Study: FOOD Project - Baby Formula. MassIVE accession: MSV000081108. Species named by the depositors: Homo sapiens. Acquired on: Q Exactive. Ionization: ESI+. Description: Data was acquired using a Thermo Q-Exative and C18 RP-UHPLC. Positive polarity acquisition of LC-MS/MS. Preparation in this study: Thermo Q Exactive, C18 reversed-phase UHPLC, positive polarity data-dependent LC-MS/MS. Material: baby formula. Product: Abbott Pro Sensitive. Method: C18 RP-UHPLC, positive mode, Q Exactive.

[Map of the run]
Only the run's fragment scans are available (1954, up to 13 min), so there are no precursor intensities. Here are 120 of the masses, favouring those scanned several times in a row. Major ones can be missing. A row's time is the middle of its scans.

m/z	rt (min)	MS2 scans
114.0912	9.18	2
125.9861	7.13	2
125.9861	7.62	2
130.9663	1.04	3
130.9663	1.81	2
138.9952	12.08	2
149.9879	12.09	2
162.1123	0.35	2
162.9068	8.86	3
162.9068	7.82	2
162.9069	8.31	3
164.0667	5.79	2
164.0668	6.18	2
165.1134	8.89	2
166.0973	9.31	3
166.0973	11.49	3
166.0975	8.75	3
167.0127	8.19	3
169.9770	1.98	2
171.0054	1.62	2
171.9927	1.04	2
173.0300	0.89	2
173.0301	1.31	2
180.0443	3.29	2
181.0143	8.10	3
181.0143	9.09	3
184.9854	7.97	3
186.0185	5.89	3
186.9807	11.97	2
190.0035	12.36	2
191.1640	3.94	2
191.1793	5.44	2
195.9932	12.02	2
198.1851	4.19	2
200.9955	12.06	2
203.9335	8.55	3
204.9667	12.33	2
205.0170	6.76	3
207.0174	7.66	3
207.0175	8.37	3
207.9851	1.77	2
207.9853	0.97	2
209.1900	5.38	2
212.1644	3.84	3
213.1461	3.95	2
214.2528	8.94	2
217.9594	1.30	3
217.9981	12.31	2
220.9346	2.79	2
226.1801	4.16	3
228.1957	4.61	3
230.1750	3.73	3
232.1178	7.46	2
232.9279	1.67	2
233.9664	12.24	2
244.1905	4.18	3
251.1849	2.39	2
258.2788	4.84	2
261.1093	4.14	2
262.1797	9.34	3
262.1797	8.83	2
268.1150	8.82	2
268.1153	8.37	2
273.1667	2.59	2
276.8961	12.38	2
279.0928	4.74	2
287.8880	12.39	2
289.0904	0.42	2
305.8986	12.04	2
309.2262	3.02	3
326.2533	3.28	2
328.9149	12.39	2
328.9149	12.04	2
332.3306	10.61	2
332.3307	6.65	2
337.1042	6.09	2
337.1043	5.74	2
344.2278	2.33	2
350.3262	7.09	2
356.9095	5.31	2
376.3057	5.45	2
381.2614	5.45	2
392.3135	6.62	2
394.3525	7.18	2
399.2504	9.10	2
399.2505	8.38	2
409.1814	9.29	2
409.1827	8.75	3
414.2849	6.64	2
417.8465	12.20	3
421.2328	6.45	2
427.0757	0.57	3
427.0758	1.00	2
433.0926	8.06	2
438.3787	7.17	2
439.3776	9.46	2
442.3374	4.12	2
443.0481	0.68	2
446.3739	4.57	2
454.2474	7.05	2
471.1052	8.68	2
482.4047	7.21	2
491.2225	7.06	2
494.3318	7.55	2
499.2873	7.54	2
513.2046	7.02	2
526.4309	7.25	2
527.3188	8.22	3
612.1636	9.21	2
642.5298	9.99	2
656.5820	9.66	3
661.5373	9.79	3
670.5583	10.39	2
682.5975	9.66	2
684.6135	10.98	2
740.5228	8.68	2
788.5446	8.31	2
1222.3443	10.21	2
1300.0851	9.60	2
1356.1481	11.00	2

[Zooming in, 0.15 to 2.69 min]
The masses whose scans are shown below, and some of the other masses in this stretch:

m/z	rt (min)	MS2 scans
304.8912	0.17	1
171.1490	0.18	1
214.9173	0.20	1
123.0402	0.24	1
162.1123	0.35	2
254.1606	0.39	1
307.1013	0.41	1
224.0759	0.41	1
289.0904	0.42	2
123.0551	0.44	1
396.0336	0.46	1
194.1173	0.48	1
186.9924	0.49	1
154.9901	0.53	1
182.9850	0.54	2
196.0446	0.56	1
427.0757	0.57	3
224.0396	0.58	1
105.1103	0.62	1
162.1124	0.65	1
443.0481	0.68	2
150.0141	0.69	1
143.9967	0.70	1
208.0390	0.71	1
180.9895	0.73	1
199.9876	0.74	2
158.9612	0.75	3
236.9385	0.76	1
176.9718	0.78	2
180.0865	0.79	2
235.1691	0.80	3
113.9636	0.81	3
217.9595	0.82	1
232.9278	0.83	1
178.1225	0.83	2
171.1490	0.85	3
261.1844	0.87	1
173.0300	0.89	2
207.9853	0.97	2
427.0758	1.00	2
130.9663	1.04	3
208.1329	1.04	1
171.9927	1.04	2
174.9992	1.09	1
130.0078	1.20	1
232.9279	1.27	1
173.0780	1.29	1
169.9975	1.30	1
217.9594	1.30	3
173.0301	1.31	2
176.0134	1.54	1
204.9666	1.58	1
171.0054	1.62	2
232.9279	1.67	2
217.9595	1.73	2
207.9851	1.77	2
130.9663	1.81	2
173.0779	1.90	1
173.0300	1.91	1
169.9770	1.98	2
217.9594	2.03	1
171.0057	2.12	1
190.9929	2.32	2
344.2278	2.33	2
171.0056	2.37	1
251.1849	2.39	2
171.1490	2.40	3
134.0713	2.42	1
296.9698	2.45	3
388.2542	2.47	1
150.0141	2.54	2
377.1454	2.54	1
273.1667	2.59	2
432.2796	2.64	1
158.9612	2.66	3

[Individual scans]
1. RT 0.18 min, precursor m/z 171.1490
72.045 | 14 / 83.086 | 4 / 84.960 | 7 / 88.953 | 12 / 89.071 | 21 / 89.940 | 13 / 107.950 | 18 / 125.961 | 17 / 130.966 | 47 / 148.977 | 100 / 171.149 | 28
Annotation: Ion formula probably C9H19N2O+. Some main peaks are unassigned, so the spectrum may be mixed.

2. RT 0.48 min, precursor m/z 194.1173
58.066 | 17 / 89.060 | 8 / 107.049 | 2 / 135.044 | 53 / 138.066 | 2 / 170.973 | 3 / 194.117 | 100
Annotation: Tentatively (4-carboxyphenyl)methyl-trimethylazanium, C[N+](C)(C)Cc1ccc(C(=O)O)cc1 (C11H16NO2, [M]+). Confidence 0.55.
Peak formulas, by exact mass: 58.066 = C3H8N+; 107.049 = C7H7O+; 135.044 = C8H7O2+; 194.117 = C11H16NO2+ (precursor)
Possible structures for C11H16NO2 [M]+ (probability): 0.55 (4-carboxyphenyl)methyl-trimethylazanium, C[N+](C)(C)Cc1ccc(C(=O)O)cc1; 0.06 (3-carboxyphenyl)methyl-trimethylazanium, C[N+](C)(C)Cc1cccc(C(=O)O)c1; 0.39 something else

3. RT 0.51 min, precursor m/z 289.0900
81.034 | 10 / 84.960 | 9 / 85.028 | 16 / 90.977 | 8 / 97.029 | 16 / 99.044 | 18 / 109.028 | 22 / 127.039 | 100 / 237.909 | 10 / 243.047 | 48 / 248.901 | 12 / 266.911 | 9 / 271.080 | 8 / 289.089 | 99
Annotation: Formula candidates: C10H18NaO8+ 0.22; C16H17O3S+ 0.15. Mass differences fit C2H6O to 243.047. Low-mass fragments fit 127.039 C6H7O3+, 109.028 C6H5O2+, 99.044 C5H7O2+, 97.029 C5H5O2+, 85.028 C4H5O2+, 81.034 C5H5O+.

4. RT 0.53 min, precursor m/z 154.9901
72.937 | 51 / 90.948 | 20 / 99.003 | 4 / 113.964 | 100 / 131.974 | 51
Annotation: Reads as inorganic or metal-containing ion. Confidence 0.80.

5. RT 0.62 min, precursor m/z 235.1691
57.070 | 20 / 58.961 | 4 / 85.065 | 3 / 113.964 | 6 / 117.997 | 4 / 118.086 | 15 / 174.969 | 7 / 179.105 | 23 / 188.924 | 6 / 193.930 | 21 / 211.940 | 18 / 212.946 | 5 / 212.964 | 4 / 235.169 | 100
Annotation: Ion formula probably C15H23O2+.

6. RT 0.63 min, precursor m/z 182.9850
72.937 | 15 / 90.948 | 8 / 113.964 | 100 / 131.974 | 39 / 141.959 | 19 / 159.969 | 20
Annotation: Reads as inorganic or metal-containing ion. Confidence 0.80.

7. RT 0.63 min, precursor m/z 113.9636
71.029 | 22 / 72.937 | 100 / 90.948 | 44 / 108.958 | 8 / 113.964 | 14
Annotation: Reads as iron adduct ion (FeC2H4NO+). Confidence 0.97.

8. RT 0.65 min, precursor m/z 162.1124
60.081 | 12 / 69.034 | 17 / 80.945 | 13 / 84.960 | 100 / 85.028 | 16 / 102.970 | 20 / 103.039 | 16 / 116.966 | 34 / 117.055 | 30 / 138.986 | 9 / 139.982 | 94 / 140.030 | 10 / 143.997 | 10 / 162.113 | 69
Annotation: Composition C7H16NO3+; not identified further. Some main peaks are unassigned, so the spectrum may be mixed.

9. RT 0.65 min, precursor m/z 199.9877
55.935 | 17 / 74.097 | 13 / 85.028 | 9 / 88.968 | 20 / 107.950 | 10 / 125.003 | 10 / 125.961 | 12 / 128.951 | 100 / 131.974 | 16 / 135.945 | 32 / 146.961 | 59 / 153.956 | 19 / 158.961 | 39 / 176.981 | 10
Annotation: Reads as inorganic or metal-containing ion. Confidence 0.80.

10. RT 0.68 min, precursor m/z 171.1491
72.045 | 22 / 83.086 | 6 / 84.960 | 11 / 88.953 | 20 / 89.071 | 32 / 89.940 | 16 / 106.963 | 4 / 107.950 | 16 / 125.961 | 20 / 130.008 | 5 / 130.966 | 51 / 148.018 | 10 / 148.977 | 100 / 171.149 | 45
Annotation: Ion formula probably C9H19N2O+. Some main peaks are unassigned, so the spectrum may be mixed.

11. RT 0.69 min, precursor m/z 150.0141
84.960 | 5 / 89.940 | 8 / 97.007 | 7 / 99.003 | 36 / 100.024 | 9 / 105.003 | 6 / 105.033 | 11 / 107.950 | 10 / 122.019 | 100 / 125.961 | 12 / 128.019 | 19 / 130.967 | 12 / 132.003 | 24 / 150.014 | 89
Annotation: Mass differences fit H2O to 132.003, CO to 122.019.

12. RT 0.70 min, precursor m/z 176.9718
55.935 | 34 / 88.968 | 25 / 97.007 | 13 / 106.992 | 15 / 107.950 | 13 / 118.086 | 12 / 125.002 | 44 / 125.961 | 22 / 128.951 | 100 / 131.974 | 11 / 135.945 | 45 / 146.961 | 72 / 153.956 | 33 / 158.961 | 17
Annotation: Reads as inorganic or metal-containing ion. Confidence 0.80.

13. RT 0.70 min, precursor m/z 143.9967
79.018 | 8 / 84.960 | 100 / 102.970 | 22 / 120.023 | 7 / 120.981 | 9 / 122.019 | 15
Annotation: Reads as inorganic or metal-containing ion. Confidence 0.80.

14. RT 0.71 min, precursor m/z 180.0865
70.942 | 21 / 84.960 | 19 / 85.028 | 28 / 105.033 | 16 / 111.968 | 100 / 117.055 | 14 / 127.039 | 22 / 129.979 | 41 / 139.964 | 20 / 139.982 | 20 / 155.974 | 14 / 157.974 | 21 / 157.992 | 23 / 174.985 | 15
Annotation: Ion formula probably C6H14NO5+. Some main peaks are unassigned, so the spectrum may be mixed.

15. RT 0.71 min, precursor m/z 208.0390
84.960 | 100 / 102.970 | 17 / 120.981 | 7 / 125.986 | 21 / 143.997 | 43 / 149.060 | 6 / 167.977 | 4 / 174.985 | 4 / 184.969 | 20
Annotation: Reads as calcium adduct ion (CaC7H10N3O2+). Confidence 0.66.

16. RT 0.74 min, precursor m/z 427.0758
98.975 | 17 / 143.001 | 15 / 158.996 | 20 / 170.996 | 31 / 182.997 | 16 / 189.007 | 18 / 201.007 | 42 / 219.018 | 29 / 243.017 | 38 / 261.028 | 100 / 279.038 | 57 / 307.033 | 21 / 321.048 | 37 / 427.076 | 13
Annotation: Reads as metal adduct ion. Confidence 0.58.

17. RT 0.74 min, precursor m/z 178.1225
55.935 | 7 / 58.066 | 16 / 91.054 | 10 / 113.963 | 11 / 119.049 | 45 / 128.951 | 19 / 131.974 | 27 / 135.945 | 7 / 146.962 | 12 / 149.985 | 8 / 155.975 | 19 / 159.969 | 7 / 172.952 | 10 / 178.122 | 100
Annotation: C11H16NO+; most likely C11H16NO as [M]+. No structure assigned.

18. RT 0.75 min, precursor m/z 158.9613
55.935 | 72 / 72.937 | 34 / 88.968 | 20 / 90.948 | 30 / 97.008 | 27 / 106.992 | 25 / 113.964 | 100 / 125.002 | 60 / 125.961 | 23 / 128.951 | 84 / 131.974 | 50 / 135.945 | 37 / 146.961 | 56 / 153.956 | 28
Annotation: Reads as inorganic or metal-containing ion. Confidence 0.80.

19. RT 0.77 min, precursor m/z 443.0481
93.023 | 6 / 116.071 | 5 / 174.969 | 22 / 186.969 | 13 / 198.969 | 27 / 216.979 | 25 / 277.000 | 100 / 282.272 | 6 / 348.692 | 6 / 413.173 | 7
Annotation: Formula candidates: C19H15N4O5S2+ 0.13.

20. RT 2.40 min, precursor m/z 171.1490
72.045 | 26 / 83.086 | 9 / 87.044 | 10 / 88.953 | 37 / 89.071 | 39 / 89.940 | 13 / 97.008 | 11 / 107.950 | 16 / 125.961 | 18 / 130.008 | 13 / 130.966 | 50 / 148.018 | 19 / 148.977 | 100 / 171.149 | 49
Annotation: Ion formula probably C9H19N2O+. Some main peaks are unassigned, so the spectrum may be mixed.

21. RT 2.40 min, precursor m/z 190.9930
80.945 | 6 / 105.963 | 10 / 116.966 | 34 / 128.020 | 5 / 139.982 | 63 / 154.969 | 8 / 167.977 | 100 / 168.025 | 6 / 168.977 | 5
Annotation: Reads as inorganic or metal-containing ion. Confidence 0.80.

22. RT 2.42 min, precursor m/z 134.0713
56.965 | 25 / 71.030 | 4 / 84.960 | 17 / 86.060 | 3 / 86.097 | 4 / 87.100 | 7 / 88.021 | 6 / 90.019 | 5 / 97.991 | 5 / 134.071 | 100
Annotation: No confident match or formula.

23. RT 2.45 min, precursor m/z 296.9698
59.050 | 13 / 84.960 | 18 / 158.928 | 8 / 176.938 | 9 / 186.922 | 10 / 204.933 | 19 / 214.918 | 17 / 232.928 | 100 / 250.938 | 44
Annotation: Reads as inorganic or metal-containing ion. Confidence 0.80.

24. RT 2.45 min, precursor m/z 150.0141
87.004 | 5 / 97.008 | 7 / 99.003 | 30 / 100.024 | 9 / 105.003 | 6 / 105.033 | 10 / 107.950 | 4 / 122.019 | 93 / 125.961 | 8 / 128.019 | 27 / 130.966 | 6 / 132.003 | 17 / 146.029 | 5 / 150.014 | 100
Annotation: Mass differences fit H2O to 132.003, CO to 122.019.

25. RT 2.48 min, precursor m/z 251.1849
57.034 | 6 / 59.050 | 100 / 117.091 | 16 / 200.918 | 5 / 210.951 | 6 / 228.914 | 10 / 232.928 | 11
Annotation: Tentatively Tetrapropylene glycol, CC(O)COC(C)COC(C)COC(C)CO (C12H26O5, [M+H]+). Confidence 0.63. Likely class: Organooxygen compounds.
Peak formulas, by exact mass: 57.034 = C3H5O+; 59.050 = C3H7O+; 117.091 = C6H13O2+
Possible structures for C12H26O5 [M+H]+ (probability): 0.63 Tetrapropylene glycol, CC(O)COC(C)COC(C)COC(C)CO; 0.05 CC(O)COC(C)COCC(C)OCC(C)O; 0.32 something else

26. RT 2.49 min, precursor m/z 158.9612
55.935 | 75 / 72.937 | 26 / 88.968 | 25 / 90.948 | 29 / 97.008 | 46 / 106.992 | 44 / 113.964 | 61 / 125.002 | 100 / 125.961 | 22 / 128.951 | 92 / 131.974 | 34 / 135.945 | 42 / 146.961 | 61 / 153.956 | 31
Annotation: Reads as inorganic or metal-containing ion. Confidence 0.80.

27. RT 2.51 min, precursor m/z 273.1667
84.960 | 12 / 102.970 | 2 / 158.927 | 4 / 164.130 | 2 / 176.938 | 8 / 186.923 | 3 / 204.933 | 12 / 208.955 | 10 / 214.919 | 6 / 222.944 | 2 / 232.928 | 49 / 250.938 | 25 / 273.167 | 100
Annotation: Composition C12H26NaO5+; not identified further. This ion alone may not settle the call. Some main peaks are unassigned, so the spectrum may be mixed.

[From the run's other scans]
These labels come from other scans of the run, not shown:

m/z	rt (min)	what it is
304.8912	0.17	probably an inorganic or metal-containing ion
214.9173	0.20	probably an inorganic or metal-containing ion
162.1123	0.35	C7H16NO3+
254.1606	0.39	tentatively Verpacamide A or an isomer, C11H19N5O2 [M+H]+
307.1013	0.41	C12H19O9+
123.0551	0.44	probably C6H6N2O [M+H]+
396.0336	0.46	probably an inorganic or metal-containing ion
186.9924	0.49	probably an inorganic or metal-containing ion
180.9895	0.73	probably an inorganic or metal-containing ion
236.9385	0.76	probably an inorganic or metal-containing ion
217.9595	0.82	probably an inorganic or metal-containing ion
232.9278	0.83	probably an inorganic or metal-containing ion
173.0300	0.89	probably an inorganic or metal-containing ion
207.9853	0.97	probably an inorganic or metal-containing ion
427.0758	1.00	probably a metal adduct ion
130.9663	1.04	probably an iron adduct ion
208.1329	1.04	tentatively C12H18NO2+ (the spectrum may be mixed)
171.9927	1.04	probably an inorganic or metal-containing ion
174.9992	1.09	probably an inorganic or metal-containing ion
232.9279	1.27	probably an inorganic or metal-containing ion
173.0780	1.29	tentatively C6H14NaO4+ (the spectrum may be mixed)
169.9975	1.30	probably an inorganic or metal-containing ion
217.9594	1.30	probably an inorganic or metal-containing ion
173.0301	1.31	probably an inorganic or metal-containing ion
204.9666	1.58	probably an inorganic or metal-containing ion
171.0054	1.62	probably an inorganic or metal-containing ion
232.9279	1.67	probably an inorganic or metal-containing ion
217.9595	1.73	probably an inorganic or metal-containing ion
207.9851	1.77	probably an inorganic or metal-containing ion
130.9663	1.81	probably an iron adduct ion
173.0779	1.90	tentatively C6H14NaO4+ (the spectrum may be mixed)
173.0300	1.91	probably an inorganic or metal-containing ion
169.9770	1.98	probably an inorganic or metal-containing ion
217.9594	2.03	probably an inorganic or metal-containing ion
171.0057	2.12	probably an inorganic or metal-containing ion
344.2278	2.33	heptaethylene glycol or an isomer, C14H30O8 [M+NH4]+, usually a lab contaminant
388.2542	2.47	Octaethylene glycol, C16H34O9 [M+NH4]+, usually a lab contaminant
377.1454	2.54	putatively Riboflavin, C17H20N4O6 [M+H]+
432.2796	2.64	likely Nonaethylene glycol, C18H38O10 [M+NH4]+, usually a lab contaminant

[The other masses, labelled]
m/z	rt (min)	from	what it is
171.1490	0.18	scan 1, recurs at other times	tentatively C9H19N2O+ (the spectrum may be mixed) (perhaps background, or a peak's tail)
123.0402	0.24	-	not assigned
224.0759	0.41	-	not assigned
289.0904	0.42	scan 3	not assigned
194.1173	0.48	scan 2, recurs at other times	tentatively (4-carboxyphenyl)methyl-trimethylazanium, C11H16NO2 [M]+, usually a lab contaminant (perhaps background, or a peak's tail)
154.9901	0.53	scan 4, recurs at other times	probably an inorganic or metal-containing ion (perhaps background, or a peak's tail)
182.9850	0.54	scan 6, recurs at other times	probably an inorganic or metal-containing ion (perhaps background, or a peak's tail)
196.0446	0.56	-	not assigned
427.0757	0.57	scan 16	probably a metal adduct ion
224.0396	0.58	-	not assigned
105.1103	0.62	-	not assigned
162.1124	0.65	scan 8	probably C7H16NO3+ (the spectrum may be mixed)
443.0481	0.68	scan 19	not assigned
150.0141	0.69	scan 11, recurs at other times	not assigned (perhaps background, or a peak's tail)
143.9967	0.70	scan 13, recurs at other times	probably an inorganic or metal-containing ion (perhaps background, or a peak's tail)
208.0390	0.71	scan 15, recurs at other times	probably a calcium adduct ion (perhaps background, or a peak's tail)
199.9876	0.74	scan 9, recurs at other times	probably an inorganic or metal-containing ion (perhaps background, or a peak's tail)
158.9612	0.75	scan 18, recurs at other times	probably an inorganic or metal-containing ion (perhaps background, or a peak's tail)
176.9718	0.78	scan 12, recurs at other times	probably an inorganic or metal-containing ion (perhaps background, or a peak's tail)
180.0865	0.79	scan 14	tentatively C6H14NO5+ (the spectrum may be mixed)
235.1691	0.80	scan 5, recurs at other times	tentatively C15H23O2+ (perhaps background, or a peak's tail)
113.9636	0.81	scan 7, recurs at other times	probably an iron adduct ion (perhaps background, or a peak's tail)
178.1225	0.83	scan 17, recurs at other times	probably C11H16NO [M]+ (perhaps background, or a peak's tail)
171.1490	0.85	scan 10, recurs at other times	tentatively C9H19N2O+ (the spectrum may be mixed) (perhaps background, or a peak's tail)
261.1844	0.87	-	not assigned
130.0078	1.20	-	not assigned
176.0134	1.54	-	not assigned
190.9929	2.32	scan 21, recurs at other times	probably an inorganic or metal-containing ion (perhaps background, or a peak's tail)
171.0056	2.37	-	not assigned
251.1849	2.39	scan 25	tentatively Tetrapropylene glycol, C12H26O5 [M+H]+, usually a lab contaminant
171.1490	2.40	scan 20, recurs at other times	tentatively C9H19N2O+ (the spectrum may be mixed) (perhaps background, or a peak's tail)
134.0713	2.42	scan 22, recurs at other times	not assigned (perhaps background, or a peak's tail)
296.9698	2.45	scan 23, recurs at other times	probably an inorganic or metal-containing ion (perhaps background, or a peak's tail)
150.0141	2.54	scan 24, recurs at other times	not assigned (perhaps background, or a peak's tail)
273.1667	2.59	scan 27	probably C12H26NaO5+ (the spectrum may be mixed)
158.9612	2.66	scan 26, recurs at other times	probably an inorganic or metal-containing ion (perhaps background, or a peak's tail)